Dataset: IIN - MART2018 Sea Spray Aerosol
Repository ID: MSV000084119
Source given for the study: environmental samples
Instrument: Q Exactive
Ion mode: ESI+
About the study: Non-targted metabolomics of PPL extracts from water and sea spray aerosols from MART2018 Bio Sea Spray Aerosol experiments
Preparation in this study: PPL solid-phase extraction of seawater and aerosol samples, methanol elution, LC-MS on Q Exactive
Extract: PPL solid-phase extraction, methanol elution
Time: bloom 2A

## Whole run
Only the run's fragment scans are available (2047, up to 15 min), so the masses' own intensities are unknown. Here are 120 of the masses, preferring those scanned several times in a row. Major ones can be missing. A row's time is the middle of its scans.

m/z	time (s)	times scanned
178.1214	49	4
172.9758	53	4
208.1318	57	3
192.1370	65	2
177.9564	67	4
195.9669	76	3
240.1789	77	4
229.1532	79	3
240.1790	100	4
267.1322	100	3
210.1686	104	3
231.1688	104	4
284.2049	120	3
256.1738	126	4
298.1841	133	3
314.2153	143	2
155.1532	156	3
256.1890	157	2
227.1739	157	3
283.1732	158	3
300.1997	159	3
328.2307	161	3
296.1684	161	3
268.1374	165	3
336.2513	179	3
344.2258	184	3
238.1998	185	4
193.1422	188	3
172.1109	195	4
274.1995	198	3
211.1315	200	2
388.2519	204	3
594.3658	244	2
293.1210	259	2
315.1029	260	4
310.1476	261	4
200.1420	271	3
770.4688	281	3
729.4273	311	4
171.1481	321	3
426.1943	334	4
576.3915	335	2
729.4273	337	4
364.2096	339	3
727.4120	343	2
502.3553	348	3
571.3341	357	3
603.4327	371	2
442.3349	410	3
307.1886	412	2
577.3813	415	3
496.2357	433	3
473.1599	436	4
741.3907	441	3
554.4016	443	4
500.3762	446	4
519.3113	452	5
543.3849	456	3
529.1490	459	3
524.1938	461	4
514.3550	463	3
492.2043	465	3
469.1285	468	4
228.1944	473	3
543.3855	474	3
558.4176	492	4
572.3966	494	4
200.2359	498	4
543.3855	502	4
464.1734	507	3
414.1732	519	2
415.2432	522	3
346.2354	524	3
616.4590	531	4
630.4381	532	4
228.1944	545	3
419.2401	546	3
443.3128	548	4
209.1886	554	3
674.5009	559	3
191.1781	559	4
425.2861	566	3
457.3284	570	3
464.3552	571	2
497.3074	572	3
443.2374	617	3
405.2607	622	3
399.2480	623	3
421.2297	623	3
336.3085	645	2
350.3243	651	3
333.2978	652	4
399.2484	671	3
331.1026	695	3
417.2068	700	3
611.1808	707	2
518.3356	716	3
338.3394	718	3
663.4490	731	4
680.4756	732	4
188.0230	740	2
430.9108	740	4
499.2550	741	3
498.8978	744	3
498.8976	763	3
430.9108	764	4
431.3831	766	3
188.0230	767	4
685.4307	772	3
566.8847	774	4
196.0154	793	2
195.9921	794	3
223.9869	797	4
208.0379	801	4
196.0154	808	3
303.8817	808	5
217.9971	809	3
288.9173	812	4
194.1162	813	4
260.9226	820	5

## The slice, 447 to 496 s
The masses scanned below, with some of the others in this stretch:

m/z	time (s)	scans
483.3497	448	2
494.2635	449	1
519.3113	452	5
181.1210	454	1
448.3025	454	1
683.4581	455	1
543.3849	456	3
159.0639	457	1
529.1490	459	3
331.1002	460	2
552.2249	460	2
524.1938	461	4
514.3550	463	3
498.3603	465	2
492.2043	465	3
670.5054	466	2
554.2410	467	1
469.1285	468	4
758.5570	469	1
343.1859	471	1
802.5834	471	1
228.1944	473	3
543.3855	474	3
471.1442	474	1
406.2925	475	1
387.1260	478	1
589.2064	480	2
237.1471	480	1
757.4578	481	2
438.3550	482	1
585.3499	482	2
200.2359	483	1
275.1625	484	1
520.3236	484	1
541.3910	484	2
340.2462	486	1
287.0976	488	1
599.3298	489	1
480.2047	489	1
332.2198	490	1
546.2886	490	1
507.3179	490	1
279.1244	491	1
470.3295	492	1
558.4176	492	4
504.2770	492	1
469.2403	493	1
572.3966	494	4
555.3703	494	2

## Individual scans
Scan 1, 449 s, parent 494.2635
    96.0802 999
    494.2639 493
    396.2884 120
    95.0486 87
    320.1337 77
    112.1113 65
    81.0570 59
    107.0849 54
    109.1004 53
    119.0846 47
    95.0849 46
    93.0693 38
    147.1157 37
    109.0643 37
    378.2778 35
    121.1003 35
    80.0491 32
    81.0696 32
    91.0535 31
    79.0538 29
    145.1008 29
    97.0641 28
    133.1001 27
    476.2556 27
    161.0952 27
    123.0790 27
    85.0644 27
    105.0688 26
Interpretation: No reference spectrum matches. No confident formula. Losses from the precursor: H3PO4 to 396.2884. Small ions: 112.1113 C7H14N+, 109.1004 C8H13+, 107.0849 C8H11+, 96.0802 C6H10N+, 95.0486 C6H7O+.

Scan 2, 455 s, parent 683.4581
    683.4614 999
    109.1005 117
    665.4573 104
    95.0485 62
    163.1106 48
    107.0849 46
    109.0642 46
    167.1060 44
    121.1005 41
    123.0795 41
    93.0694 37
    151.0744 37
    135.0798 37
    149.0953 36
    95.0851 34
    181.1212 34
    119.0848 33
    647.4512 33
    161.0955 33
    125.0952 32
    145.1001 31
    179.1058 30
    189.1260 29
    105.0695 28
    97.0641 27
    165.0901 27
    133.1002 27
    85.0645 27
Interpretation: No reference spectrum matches. No confident formula. Small ions: 167.1060 C10H15O2+, 165.0901 C10H13O2+, 163.1106 C11H15O+, 151.0744 C9H11O2+, 149.0953 C10H13O+, 145.1001 C11H13+, 135.0798 C9H11O+, 133.1002 C10H13+, 125.0952 C8H13O+, 123.0795 C8H11O+, 121.1005 C9H13+, 119.0848 C9H11+, 109.1005 C8H13+, 109.0642 C7H9O+, 107.0849 C8H11+, 105.0695 C8H9+, 97.0641 C6H9O+, 95.0851 C7H11+, 95.0485 C6H7O+, 93.0694 C7H9+, 85.0645 C5H9O+.

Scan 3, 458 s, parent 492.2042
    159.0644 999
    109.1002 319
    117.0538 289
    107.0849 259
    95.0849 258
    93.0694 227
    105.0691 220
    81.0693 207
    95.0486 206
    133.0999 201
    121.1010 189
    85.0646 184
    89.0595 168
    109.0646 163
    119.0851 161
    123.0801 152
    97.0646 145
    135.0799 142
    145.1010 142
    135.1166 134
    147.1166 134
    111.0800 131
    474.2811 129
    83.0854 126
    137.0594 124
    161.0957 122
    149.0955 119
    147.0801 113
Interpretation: Ion formula probably C21H34NO12+. Estimated probability 0.80.
Annotated peaks: 161.0957 C11H13O+ | 159.0644 C7H11O4+ | 149.0955 C10H13O+ | 147.1166 C11H15+ | 147.0801 C10H11O+ | 145.1010 C11H13+ | 137.0594 C8H9O2+ | 135.1166 C10H15+ | 135.0799 C9H11O+ | 133.0999 C10H13+ | 123.0801 C8H11O+ | 121.1010 C9H13+ | 119.0851 C9H11+ | 117.0538 C5H9O3+ | 111.0800 C7H11O+ | 109.1002 C8H13+ | 109.0646 C7H9O+ | 107.0849 C8H11+ | 105.0691 C8H9+ | 97.0646 C6H9O+ | 95.0849 C7H11+ | 95.0486 C6H7O+ | 93.0694 C7H9+ | 89.0595 C4H9O2+ | 85.0646 C5H9O+ | 83.0854 C6H11+ | 81.0693 C6H9+

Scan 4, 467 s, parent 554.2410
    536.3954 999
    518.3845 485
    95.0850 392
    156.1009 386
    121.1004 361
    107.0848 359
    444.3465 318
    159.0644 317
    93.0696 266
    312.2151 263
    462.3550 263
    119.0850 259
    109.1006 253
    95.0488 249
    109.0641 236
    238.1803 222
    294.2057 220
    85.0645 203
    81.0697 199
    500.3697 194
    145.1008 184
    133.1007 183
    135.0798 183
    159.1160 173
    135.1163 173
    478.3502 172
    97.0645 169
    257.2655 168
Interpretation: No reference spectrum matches. No confident formula. Small ions: 159.1160 C12H15+, 159.0644 C7H11O4+, 156.1009 C8H14NO2+, 135.1163 C10H15+, 135.0798 C9H11O+, 133.1007 C10H13+, 121.1004 C9H13+, 119.0850 C9H11+, 109.1006 C8H13+, 109.0641 C7H9O+, 107.0848 C8H11+, 97.0645 C6H9O+, 95.0850 C7H11+, 95.0488 C6H7O+, 93.0696 C7H9+, 85.0645 C5H9O+, 81.0697 C6H9+.

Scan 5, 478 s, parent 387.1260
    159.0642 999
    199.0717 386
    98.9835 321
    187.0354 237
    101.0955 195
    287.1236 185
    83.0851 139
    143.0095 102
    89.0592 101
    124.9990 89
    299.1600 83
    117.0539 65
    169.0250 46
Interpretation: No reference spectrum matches. No confident formula. Small ions: 159.0642 C7H11O4+, 117.0539 C5H9O3+, 101.0955 C6H13O+, 89.0592 C4H9O2+, 83.0851 C6H11+.

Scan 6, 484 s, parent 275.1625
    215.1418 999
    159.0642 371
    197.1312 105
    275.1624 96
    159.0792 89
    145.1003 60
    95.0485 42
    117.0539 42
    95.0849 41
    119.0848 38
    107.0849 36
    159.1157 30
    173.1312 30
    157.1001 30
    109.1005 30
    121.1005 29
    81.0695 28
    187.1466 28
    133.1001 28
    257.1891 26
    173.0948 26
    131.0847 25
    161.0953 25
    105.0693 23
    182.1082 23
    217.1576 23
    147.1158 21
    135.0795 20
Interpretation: Composition C17H23O3+; not identified further. Estimated probability 1.00.
Annotated peaks: 275.1624 precursor | 215.1418 C15H19O+ | 197.1312 C15H17+ | 159.0792 C11H11O+ | 145.1003 C11H13+ | 117.0539 C5H9O3+ | 95.0849 C7H11+ | 95.0485 C6H7O+

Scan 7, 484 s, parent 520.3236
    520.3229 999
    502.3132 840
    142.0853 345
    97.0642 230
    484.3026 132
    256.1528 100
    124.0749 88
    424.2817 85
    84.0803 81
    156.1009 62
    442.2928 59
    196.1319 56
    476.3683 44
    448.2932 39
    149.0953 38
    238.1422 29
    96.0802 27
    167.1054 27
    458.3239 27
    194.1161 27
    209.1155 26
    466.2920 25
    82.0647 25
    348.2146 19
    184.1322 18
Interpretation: Composition C29H46NO7+; not identified further. Estimated probability 0.93.
Annotated peaks: 520.3229 precursor | 502.3132 C29H44NO6+ | 484.3026 C29H42NO5+ | 442.2928 C27H40NO4+ | 424.2817 C27H38NO3+ | 256.1528 C13H22NO4+ | 196.1319 C11H18NO2+ | 156.1009 C8H14NO2+ | 149.0953 C10H13O+ | 142.0853 C7H12NO2+ | 124.0749 C7H10NO+ | 97.0642 C6H9O+ | 84.0803 C5H10N+

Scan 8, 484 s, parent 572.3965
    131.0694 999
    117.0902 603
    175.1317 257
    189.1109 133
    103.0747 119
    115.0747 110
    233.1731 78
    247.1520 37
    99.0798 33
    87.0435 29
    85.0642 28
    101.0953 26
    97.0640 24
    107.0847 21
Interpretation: C27H58NO11+; most likely C27H54O11 as [M+NH4]+. No structure assigned. Estimated probability 0.96. Class: Organooxygen compounds.
Structure candidates for C27H54O11 [M+NH4]+, most likely first: 0.21 CC(O)COC(C)COC(C)COC(C)COC(C)COC(C)COC(C)COC(C)COC(C)C(=O)O (in silico) | 0.06 CC(O)COC(C)COC(C)COC(C)C(=O)OC(C)COC(C)COC(C)COC(C)COC(C)CO | 0.04 CC(O)COC(C)COC(C)COC(C)COC(C)COC(C)COC(C)COC(C)COCCC(=O)O | 0.69 something else
Annotated peaks: 233.1731 C12H25O4+ | 189.1109 C9H17O4+ | 175.1317 C9H19O3+ | 131.0694 C6H11O3+ | 117.0902 C6H13O2+ | 115.0747 C6H11O2+ | 103.0747 C5H11O2+

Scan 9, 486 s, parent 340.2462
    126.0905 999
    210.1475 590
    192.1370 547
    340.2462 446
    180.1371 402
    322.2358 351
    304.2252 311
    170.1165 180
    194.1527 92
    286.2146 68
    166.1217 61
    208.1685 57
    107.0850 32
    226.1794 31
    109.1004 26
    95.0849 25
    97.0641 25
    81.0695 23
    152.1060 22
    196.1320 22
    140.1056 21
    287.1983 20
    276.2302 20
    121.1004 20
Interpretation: C19H34NO4+; most likely C19H33NO4 as [M+H]+. No structure assigned. Estimated probability 0.94.
Annotated peaks: 340.2462 precursor | 322.2358 C19H32NO3+ | 304.2252 C19H30NO2+ | 286.2146 C19H28NO+ | 210.1475 C12H20NO2+ | 208.1685 C13H22NO+ | 194.1527 C12H20NO+ | 192.1370 C12H18NO+ | 180.1371 C11H18NO+ | 170.1165 C9H16NO2+ | 166.1217 C10H16NO+ | 126.0905 C7H12NO+

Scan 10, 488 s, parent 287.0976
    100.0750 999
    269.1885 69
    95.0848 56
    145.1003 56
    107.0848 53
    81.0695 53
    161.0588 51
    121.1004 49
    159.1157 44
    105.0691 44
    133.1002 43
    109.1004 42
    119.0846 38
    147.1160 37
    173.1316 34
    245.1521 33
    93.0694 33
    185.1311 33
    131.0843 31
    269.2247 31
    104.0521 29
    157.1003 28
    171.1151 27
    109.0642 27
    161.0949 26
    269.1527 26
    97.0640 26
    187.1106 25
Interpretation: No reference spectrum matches. No confident formula. Small ions: 107.0848 C8H11+, 100.0750 C5H10NO+, 95.0848 C7H11+, 81.0695 C6H9+.

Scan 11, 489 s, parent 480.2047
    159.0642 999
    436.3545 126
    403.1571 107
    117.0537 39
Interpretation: Ion formula probably C20H34NO12+. Estimated probability 0.51.
Annotated peaks: 403.1571 C18H27O10+ | 159.0642 C7H11O4+

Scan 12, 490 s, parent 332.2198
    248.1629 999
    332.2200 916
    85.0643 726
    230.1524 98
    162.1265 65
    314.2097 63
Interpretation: Composition C20H30NO3+; not identified further. Estimated probability 1.00.
Annotated peaks: 332.2200 precursor | 314.2097 C20H28NO2+ | 248.1629 C15H22NO2+ | 230.1524 C15H20NO+ | 162.1265 C11H16N+ | 85.0643 C5H9O+

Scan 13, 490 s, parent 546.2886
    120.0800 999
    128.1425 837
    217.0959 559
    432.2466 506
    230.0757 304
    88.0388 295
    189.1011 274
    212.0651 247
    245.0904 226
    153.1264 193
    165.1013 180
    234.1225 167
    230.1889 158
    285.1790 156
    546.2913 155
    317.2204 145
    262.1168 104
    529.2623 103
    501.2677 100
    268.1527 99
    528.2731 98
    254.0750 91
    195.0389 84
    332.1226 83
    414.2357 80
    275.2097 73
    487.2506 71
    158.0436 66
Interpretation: C27H40N5O7+; most likely C27H39N5O7 as [M+H]+. No structure assigned. Estimated probability 0.98.
Annotated peaks: 546.2913 precursor | 529.2623 C27H37N4O7+ | 501.2677 C26H37N4O6+ | 487.2506 C25H35N4O6+ | 432.2466 C23H34N3O5+ | 414.2357 C23H32N3O4+ | 332.1226 C16H18N3O5+ | 317.2204 C19H29N2O2+ | 285.1790 C14H25N2O4+ | 275.2097 C17H27N2O+ | 268.1527 C14H22NO4+ | 262.1168 C13H16N3O3+ | 254.0750 C10H12N3O5+ | 245.0904 C13H13N2O3+ | 234.1225 C12H16N3O2+ | 230.1889 C16H24N+ | 230.0757 C8H12N3O5+ | 217.0959 C12H13N2O2+ | 212.0651 C8H10N3O4+ | 195.0389 C8H7N2O4+ | 189.1011 C11H13N2O+ | 165.1013 C9H13N2O+ | 158.0436 C6H8NO4+ | 153.1264 C10H17O+ | 128.1425 C8H18N+ | 120.0800 C8H10N+ | 88.0388 C3H6NO2+

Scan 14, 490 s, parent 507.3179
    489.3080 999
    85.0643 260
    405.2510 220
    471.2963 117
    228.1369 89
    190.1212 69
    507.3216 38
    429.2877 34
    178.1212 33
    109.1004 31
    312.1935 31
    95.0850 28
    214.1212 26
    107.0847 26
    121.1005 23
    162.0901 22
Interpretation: C31H43N2O4+; most likely C31H42N2O4 as [M+H]+. No structure assigned. Estimated probability 0.82.
Annotated peaks: 507.3216 precursor | 489.3080 C31H41N2O3+ | 471.2963 C31H39N2O2+ | 405.2510 C26H33N2O2+ | 228.1369 C15H18NO+ | 190.1212 C12H16NO+ | 85.0643 C5H9O+

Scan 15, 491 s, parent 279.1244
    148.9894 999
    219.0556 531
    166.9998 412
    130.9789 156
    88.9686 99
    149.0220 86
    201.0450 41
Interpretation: C12H23O5S+; most likely C12H22O5S as [M+H]+. No structure assigned. Estimated probability 0.72. Class: Carboxylic acids and derivatives.
Structure candidates for C12H22O5S [M+H]+, most likely first: 0.18 CC(C)(C)OC(=O)CS(=O)CC(=O)OC(C)(C)C | 0.82 something else
Annotated peaks: 166.9998 C4H7O5S+ | 148.9894 C4H5O4S+ | 130.9789 C4H3O3S+ | 88.9686 C2HO2S+

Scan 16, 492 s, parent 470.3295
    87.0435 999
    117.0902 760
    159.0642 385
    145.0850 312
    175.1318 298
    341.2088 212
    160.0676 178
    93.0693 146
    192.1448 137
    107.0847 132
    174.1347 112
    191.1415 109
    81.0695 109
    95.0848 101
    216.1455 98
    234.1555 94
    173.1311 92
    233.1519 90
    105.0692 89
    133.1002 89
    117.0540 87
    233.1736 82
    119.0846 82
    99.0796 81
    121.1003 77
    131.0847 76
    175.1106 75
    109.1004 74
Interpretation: C22H48NO9+; most likely C22H44O9 as [M+NH4]+. No structure assigned. This scan alone may not settle the call. Estimated probability 0.91.
Annotated peaks: 233.1736 C12H25O4+ | 233.1519 C15H21O2+ | 191.1415 C13H19O+ | 175.1318 C9H19O3+ | 175.1106 C12H15O+ | 173.1311 C13H17+ | 159.0642 C7H11O4+ | 145.0850 C7H13O3+ | 133.1002 C10H13+ | 131.0847 C10H11+ | 121.1003 C9H13+ | 119.0846 C9H11+ | 117.0902 C6H13O2+ | 117.0540 C5H9O3+ | 109.1004 C8H13+ | 107.0847 C8H11+ | 105.0692 C8H9+ | 99.0796 C6H11O+ | 95.0848 C7H11+ | 93.0693 C7H9+ | 87.0435 C4H7O2+ | 81.0695 C6H9+

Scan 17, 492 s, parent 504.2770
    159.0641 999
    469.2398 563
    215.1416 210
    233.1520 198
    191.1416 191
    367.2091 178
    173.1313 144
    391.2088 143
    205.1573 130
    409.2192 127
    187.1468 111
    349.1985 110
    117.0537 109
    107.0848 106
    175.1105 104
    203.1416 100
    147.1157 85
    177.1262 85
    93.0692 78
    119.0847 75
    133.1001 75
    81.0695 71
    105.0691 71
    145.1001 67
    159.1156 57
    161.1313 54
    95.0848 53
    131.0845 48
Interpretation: C24H42NO10+; most likely C24H38O10 as [M+NH4]+. No structure assigned. Estimated probability 0.99.
Annotated peaks: 469.2398 C24H37O9+ | 409.2192 C22H33O7+ | 391.2088 C22H31O6+ | 367.2091 C20H31O6+ | 233.1520 C15H21O2+ | 215.1416 C15H19O+ | 205.1573 C14H21O+ | 203.1416 C14H19O+ | 191.1416 C13H19O+ | 187.1468 C14H19+ | 177.1262 C12H17O+ | 175.1105 C12H15O+ | 173.1313 C13H17+ | 161.1313 C12H17+ | 159.1156 C12H15+ | 159.0641 C7H11O4+ | 147.1157 C11H15+ | 145.1001 C11H13+ | 133.1001 C10H13+ | 131.0845 C10H11+ | 119.0847 C9H11+ | 117.0537 C5H9O3+ | 107.0848 C8H11+ | 105.0691 C8H9+ | 95.0848 C7H11+ | 93.0692 C7H9+ | 81.0695 C6H9+

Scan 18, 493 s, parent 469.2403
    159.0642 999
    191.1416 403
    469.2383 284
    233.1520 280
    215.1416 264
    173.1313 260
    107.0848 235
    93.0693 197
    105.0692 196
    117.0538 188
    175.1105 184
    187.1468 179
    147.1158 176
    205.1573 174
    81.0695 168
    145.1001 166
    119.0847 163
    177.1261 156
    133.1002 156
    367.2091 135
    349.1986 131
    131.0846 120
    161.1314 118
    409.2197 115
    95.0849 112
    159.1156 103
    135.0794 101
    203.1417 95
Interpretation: Elutes with scan 17, and together they fit one molecule, C24H38O10, as [M+NH4]+ there and [M+H-H2O]+ here. That would make the ion C24H37O9+.
Annotated peaks: 469.2383 precursor | 409.2197 C22H33O7+ | 367.2091 C20H31O6+ | 349.1986 C20H29O5+ | 233.1520 C15H21O2+ | 215.1416 C15H19O+ | 205.1573 C14H21O+ | 203.1417 C14H19O+ | 191.1416 C13H19O+ | 187.1468 C14H19+ | 177.1261 C12H17O+ | 175.1105 C12H15O+ | 173.1313 C13H17+ | 161.1314 C12H17+ | 159.1156 C12H15+ | 159.0642 C7H11O4+ | 147.1158 C11H15+ | 145.1001 C11H13+ | 135.0794 C9H11O+ | 133.1002 C10H13+ | 131.0846 C10H11+ | 119.0847 C9H11+ | 117.0538 C5H9O3+ | 107.0848 C8H11+ | 105.0692 C8H9+ | 95.0849 C7H11+ | 93.0693 C7H9+ | 81.0695 C6H9+

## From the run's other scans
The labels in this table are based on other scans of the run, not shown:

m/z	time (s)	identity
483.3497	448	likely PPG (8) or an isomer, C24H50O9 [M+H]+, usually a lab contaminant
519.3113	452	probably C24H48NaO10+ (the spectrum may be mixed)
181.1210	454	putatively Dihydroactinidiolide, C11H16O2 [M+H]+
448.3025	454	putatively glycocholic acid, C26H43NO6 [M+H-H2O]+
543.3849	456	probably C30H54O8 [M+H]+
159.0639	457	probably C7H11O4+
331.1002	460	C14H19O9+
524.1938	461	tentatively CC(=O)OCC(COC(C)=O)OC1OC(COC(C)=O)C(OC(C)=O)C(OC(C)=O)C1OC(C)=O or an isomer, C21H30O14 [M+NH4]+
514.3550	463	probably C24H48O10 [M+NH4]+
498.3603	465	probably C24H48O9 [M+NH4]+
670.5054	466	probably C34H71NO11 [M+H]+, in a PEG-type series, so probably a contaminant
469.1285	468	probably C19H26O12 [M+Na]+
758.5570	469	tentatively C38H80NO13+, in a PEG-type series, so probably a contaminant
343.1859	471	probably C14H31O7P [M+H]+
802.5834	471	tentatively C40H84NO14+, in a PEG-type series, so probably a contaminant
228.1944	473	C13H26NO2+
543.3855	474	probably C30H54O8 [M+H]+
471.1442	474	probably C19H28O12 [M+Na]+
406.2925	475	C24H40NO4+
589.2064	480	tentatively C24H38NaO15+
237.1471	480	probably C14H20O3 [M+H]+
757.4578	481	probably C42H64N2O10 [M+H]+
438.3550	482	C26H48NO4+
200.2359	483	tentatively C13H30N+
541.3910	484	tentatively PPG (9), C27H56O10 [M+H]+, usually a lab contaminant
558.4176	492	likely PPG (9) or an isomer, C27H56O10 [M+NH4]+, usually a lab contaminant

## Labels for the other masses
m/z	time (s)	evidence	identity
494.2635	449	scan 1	unknown
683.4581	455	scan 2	unknown
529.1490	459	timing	probably [M+Na]+ of the molecule that gives 524.1938 (C21H30O14)
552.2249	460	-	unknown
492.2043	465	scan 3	tentatively C21H34NO12+
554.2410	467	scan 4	unknown
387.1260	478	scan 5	unknown
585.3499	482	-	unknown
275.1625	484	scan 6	C17H23O3+
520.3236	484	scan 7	C29H46NO7+
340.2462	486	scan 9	probably C19H33NO4 [M+H]+
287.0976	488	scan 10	unknown
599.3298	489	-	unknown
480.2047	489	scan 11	tentatively C20H34NO12+
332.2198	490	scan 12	C20H30NO3+
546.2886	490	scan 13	probably C27H39N5O7 [M+H]+
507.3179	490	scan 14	probably C31H42N2O4 [M+H]+
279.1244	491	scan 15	probably C12H22O5S [M+H]+
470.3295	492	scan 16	probably C22H44O9 [M+NH4]+
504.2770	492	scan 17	probably C24H38O10 [M+NH4]+
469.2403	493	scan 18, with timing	probably [M+H-H2O]+ of the molecule that gives 504.2770 (C24H38O10)
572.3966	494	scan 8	probably C27H54O11 [M+NH4]+
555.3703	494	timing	probably [M+H]+ of the molecule that gives 572.3966 (C27H54O11)

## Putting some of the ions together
- At 461 s, 2 masses probably come from one molecule, tentatively CC(=O)OCC(COC(C)=O)OC1OC(COC(C)=O)C(OC(C)=O)C(OC(C)=O)C1OC(C)=O or an isomer (C21H30O14): 524.1938 [M+NH4]+ and 529.1490 [M+Na]+.
- At 492 s, 2 masses probably come from one molecule, C24H38O10: 504.2770 [M+NH4]+ and 469.2403 [M+H-H2O]+.
- At 494 s, 2 masses probably come from one molecule, C27H54O11: 572.3966 [M+NH4]+ and 555.3703 [M+H]+.